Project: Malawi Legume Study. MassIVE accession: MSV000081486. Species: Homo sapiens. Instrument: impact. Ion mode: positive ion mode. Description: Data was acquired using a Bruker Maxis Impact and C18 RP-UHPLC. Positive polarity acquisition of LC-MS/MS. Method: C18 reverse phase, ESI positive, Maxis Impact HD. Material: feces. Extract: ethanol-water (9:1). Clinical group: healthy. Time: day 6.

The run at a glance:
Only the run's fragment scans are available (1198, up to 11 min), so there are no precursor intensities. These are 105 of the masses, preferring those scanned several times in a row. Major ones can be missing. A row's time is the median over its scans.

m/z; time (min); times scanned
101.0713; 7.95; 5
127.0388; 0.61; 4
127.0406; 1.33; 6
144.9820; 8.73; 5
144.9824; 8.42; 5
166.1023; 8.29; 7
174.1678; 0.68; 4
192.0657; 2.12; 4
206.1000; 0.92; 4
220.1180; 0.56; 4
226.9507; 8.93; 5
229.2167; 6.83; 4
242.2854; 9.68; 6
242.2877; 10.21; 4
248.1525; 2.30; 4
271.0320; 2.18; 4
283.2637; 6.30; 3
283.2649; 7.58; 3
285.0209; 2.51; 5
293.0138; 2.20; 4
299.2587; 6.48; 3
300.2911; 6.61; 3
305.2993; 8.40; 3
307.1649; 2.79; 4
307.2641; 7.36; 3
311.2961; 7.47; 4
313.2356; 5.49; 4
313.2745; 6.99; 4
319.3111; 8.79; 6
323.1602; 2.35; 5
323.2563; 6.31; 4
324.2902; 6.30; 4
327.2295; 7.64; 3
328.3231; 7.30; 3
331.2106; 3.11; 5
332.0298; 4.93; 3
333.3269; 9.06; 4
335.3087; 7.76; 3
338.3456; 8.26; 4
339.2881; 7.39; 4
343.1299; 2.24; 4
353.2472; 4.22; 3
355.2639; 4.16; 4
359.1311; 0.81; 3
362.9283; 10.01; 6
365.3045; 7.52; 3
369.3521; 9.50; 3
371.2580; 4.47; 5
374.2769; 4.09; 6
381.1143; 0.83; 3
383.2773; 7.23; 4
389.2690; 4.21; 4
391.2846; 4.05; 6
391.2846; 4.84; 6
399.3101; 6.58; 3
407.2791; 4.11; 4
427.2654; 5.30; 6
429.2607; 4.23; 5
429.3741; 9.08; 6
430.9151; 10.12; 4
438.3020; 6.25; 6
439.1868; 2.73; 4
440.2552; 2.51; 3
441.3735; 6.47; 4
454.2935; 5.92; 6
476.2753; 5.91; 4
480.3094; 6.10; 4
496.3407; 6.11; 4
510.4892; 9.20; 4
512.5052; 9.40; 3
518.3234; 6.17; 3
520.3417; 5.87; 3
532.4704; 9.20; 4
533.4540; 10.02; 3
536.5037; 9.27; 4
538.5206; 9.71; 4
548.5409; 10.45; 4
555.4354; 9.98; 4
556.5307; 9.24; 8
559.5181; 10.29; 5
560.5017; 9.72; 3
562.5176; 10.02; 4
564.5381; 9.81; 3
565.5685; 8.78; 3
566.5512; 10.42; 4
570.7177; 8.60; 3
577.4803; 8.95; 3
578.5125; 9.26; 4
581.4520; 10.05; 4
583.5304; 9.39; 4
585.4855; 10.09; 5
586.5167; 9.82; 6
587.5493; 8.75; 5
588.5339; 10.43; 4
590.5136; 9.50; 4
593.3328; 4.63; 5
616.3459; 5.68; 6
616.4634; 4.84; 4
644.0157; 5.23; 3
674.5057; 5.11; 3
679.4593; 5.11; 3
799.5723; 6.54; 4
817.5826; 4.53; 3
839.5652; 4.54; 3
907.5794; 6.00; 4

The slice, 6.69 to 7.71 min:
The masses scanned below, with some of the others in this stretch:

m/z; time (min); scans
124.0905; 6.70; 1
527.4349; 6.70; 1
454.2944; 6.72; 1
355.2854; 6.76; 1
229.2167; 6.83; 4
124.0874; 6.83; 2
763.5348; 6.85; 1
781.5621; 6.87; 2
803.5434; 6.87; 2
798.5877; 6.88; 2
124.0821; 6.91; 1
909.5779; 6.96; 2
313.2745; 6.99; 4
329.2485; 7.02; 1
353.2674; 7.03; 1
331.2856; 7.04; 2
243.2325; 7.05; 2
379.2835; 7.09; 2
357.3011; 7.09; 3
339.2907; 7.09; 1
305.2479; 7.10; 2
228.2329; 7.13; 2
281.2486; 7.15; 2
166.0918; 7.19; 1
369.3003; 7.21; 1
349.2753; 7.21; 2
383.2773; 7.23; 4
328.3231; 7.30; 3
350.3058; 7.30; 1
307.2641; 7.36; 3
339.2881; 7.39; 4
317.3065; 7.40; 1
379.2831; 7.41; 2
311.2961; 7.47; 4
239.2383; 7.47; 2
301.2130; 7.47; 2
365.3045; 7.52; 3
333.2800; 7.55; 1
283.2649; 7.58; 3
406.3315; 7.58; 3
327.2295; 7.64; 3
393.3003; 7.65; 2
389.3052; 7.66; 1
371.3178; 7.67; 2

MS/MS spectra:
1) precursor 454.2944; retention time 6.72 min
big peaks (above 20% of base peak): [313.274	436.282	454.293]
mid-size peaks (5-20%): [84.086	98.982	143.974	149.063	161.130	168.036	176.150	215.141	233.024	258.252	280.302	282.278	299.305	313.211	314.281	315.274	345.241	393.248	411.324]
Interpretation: Level 3: LPE 16:0 | C21H44NO7P | [M+H]+. Branching and the place of the chain on the backbone are not determined.
Peak assignments:
  280.302 C19H38N+
  282.278 C18H36NO+
  313.274 C19H37O3+
  436.282 C21H43NO6P+ (loss of H2O)
  454.293 C21H45NO7P+ (precursor)

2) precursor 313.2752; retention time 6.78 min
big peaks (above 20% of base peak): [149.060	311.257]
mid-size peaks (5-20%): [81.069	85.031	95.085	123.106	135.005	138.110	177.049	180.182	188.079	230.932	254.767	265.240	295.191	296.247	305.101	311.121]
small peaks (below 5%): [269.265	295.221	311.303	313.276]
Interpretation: Composition C19H37O3+; not identified further. A better scan would help confirm this.

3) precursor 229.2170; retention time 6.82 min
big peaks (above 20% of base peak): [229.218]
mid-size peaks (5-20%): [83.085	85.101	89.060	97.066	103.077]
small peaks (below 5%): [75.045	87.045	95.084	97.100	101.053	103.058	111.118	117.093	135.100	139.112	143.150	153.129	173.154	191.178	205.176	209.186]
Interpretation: Likely formula C14H28O2 ([M+H]+, ion C14H29O2+).
Peak assignments:
  75.045 C3H7O2+
  83.085 C6H11+
  85.101 C6H13+
  87.045 C4H7O2+
  97.066 C6H9O+
  97.100 C7H13+
  103.077 C5H11O2+
  111.118 C8H15+
  173.154 C10H21O2+ (loss of C4H8)
  229.218 C14H29O2+ (precursor)

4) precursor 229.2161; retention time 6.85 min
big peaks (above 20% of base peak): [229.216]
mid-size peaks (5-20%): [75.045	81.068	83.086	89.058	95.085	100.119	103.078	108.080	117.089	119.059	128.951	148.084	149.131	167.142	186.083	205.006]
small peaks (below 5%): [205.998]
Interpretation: Likely formula C14H28O2 ([M+H]+, ion C14H29O2+).

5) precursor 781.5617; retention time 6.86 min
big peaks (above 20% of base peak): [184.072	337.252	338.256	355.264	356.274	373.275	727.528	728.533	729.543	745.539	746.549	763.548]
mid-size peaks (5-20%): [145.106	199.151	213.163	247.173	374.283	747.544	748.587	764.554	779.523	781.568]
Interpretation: Composition C48H77O8+; not identified further. Likely class: Steroids and steroid derivatives.
Peak assignments:
  213.163 C16H21+
  337.252 C24H33O+
  355.264 C24H35O2+
  373.275 C24H37O3+
  727.528 C48H71O5+ (loss of 3 H2O)
  745.539 C48H73O6+ (loss of 2 H2O)
  763.548 C48H75O7+ (loss of H2O)
  781.568 C48H77O8+ (precursor)

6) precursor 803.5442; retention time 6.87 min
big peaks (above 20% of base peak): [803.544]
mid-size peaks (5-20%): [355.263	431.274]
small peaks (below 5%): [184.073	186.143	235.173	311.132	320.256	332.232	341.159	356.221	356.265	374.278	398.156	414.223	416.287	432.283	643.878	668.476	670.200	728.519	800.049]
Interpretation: Ion formula probably C48H76NaO8+. This ion alone may not settle the call.

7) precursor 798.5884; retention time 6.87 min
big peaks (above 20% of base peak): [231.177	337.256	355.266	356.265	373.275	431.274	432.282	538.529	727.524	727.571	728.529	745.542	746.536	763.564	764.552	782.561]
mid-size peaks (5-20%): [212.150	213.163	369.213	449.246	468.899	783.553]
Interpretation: Likely CC(CCC(=O)NC1CCC2(C)C(C1)CC(O)C1C2CC(O)C2(C)C(C(C)CCC(=O)O)CCC12)C1CCC2C3C(O)CC4CC(O)CCC4(C)C3CC(O)C12C (C48H79NO8, [M+H]+). Likely class: Steroids and steroid derivatives.
Peak assignments:
  213.163 C16H21+
  355.266 C24H35O2+
  373.275 C24H37O3+
  431.274 C33H35+
  728.529 C47H70NO5+
  745.542 C48H73O6+ (loss of 2 H2O + NH3)
  746.536 C47H72NO6+
  764.552 C47H74NO7+
  782.561 C47H76NO8+ (loss of CH4)
Chance of each structure for C48H79NO8 [M+H]+:
  CC(CCC(=O)NC1CCC2(C)C(C1)CC(O)C1C2CC(O)C2(C)C(C(C)CCC(=O)O)CCC12)C1CCC2C3C(O)CC4CC(O)CCC4(C)C3CC(O)C12C (70%)
  none of these (30%)

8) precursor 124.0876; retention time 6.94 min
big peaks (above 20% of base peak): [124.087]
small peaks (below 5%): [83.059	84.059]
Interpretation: Ion formula probably C6H10N3+. A better scan would help confirm this.

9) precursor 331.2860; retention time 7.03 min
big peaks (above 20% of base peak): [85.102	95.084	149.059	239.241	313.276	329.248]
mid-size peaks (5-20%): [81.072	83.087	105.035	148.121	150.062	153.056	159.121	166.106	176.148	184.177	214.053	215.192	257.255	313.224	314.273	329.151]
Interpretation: Ion formula probably C19H39O4+. Some main peaks are unassigned, so the spectrum may be mixed.

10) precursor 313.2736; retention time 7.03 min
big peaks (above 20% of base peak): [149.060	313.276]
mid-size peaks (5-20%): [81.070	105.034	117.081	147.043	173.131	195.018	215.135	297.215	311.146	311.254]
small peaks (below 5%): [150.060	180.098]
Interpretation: Composition C19H37O3+; not identified further. A better scan would help confirm this.

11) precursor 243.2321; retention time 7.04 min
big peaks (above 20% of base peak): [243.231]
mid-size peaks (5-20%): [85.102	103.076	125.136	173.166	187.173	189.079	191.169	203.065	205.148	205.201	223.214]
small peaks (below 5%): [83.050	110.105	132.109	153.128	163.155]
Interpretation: Likely formula C15H30O2 ([M+H]+, ion C15H31O2+).

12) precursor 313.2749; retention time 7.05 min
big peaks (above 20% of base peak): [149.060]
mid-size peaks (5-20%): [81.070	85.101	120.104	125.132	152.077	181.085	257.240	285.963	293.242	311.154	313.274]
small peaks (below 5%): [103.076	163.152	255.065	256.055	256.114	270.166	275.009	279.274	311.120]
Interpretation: Composition C19H37O3+; not identified further. A better scan would help confirm this.

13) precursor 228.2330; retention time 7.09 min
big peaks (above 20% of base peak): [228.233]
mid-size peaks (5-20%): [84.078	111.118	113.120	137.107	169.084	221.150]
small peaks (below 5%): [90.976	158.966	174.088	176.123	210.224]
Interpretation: Ion formula probably C14H30NO+. A better scan would help confirm this.

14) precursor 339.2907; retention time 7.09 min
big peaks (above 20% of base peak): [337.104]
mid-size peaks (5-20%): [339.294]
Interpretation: Composition C21H39O3+; not identified further. A better scan would help confirm this. Some main peaks are unassigned, so the spectrum may be mixed.

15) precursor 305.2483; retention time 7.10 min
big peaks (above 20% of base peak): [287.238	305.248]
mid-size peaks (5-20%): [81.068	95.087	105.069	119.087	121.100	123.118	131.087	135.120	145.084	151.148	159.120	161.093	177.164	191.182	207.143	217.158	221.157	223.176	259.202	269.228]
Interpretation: Composition C20H33O2+; not identified further.

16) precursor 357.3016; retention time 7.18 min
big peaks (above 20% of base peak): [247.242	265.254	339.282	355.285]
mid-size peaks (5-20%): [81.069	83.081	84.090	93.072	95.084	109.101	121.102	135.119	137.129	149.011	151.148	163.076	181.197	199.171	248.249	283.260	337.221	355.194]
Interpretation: Likely formula C21H40O4 ([M+H]+, ion C21H41O4+).
Peak assignments:
  81.069 C6H9+
  109.101 C8H13+
  121.102 C9H13+
  151.148 C11H19+
  247.242 C18H31+
  265.254 C18H33O+ (loss of C3H8O3)

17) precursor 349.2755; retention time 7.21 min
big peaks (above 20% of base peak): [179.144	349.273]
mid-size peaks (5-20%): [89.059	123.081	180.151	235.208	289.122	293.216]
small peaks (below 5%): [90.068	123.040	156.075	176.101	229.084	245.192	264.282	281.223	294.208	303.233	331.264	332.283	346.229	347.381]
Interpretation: Ion formula probably C22H37O3+.
Peak assignments:
  123.081 C8H11O+
  179.144 C12H19O+
  235.208 C16H27O+
  245.192 C17H25O+
  303.233 C20H31O2+ (loss of C2H6O)
  331.264 C22H35O2+ (loss of H2O)
  349.273 C22H37O3+ (precursor)
Chance of each structure for C22H36O3 [M+H]+:
  CCCC=Cc1oc(CCCCCCCCCCC(=O)O)c(C)c1C (21%)
  12,15-Epoxy-13,14-dimethyleicosa-10,12,14-trienoic acid, CCCCCc1oc(C=CCCCCCCCCC(=O)O)c(C)c1C (9%)
  C=CCC1(C(C)C)CCC(C)(C(O)CC(=O)C(C)=CCCC(=C)C)O1 (5%)
  none of these (65%)

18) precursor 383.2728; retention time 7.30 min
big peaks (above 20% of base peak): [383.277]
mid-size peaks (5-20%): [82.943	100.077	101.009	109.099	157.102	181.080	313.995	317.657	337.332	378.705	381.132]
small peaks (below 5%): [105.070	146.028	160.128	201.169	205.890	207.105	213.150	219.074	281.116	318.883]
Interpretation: By mass alone: 157.102 C12H13+, 105.070 C8H9+.

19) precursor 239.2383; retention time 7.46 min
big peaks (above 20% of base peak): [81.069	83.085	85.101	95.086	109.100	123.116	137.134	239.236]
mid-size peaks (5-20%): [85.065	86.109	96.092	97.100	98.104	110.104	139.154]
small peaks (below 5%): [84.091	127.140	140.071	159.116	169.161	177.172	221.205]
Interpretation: Composition C16H31O+; not identified further. Likely class: Fatty Acyls.
Peak assignments:
  81.069 C6H9+
  83.085 C6H11+
  85.065 C5H9O+
  85.101 C6H13+
  95.086 C7H11+
  123.116 C9H15+
  137.134 C10H17+
  239.236 C16H31O+ (precursor)

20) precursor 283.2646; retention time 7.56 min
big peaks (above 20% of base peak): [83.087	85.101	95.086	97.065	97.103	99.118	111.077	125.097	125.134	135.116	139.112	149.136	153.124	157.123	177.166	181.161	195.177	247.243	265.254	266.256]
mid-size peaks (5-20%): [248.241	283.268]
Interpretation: Composition C18H35O2+; not identified further.
Peak assignments:
  83.087 C6H11+
  85.101 C6H13+
  95.086 C7H11+
  97.065 C6H9O+
  99.118 C7H15+
  125.097 C8H13O+
  135.116 C10H15+
  139.112 C9H15O+
  157.123 C9H17O2+
  247.243 C18H31+ (loss of 2 H2O)
  265.254 C18H33O+ (loss of H2O)

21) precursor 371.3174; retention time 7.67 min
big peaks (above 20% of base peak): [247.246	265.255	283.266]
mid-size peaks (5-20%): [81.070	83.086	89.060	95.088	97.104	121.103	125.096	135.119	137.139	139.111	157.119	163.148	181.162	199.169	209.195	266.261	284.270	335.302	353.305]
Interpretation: Likely formula C22H42O4 ([M+H]+, ion C22H43O4+). Likely class: Fatty Acyls.
Peak assignments:
  81.070 C6H9+
  83.086 C6H11+
  125.096 C8H13O+
  139.111 C9H15O+
  163.148 C12H19+
  199.169 C12H23O2+
  265.255 C18H33O+
  353.305 C22H41O3+ (loss of H2O)
Chance of each structure for C22H42O4 [M+H]+:
  12-butanoyloxyoctadecanoic acid, CCCCCCC(CCCCCCCCCCC(=O)O)OC(=O)CCC (8%)
  9-butanoyloxyoctadecanoic acid, CCCCCCCCCC(CCCCCCCC(=O)O)OC(=O)CCC (6%)
  none of these (86%)

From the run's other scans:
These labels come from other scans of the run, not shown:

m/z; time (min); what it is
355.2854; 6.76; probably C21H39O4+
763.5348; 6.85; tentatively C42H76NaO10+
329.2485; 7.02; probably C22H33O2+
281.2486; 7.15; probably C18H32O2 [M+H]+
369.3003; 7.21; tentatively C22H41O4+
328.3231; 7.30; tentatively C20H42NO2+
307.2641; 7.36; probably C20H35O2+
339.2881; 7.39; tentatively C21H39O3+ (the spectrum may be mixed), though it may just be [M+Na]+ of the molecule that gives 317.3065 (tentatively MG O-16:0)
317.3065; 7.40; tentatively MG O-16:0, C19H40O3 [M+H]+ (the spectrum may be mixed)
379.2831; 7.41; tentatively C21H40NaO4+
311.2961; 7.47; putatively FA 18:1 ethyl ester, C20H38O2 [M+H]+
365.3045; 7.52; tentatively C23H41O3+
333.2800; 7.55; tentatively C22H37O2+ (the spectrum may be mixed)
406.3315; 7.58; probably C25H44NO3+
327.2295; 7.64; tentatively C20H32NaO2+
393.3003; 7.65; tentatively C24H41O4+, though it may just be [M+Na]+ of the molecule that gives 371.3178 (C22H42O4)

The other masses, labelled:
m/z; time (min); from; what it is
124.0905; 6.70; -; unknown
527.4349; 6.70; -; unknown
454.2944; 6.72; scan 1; LPE 16:0, C21H44NO7P [M+H]+
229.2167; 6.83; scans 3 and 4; probably C14H28O2 [M+H]+
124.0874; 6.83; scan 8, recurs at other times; tentatively C6H10N3+ (perhaps background, or a peak's tail)
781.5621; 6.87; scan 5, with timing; probably [M+H-NH3]+ of the molecule that gives 798.5877 (C48H79NO8)
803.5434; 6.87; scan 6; tentatively C48H76NaO8+
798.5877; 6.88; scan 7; likely CC(CCC(=O)NC1CCC2(C)C(C1)CC(O)C1C2CC(O)C2(C)C(C(C)CCC(=O)O)CCC12)C1CCC2C3C(O)CC4CC(O)CCC4(C)C3CC(O)C12C, C48H79NO8 [M+H]+
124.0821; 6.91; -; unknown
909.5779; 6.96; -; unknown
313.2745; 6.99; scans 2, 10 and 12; probably C19H37O3+
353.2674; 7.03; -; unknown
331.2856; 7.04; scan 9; tentatively C19H39O4+ (the spectrum may be mixed)
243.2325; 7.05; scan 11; probably C15H30O2 [M+H]+
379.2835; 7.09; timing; probably [M+Na]+ of the molecule that gives 357.3011 (C21H40O4)
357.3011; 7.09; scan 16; probably C21H40O4 [M+H]+
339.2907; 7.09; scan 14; probably C21H39O3+ (the spectrum may be mixed)
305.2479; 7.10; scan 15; probably C20H33O2+
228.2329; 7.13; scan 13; tentatively C14H30NO+
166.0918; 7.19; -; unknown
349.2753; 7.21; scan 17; tentatively C22H37O3+
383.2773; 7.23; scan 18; unknown
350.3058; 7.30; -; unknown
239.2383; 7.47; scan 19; C16H31O+
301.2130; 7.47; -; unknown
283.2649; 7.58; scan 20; C18H35O2+
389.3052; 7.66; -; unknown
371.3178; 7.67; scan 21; probably C22H42O4 [M+H]+

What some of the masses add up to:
- At 6.88 min, 2 masses probably come from one molecule, likely CC(CCC(=O)NC1CCC2(C)C(C1)CC(O)C1C2CC(O)C2(C)C(C(C)CCC(=O)O)CCC12)C1CCC2C3C(O)CC4CC(O)CCC4(C)C3CC(O)C12C (C48H79NO8): 798.5877 [M+H]+ and 781.5621 [M+H-NH3]+.
- At 7.09 min, 2 masses probably come from one molecule, C21H40O4: 357.3011 [M+H]+ and 379.2835 [M+Na]+.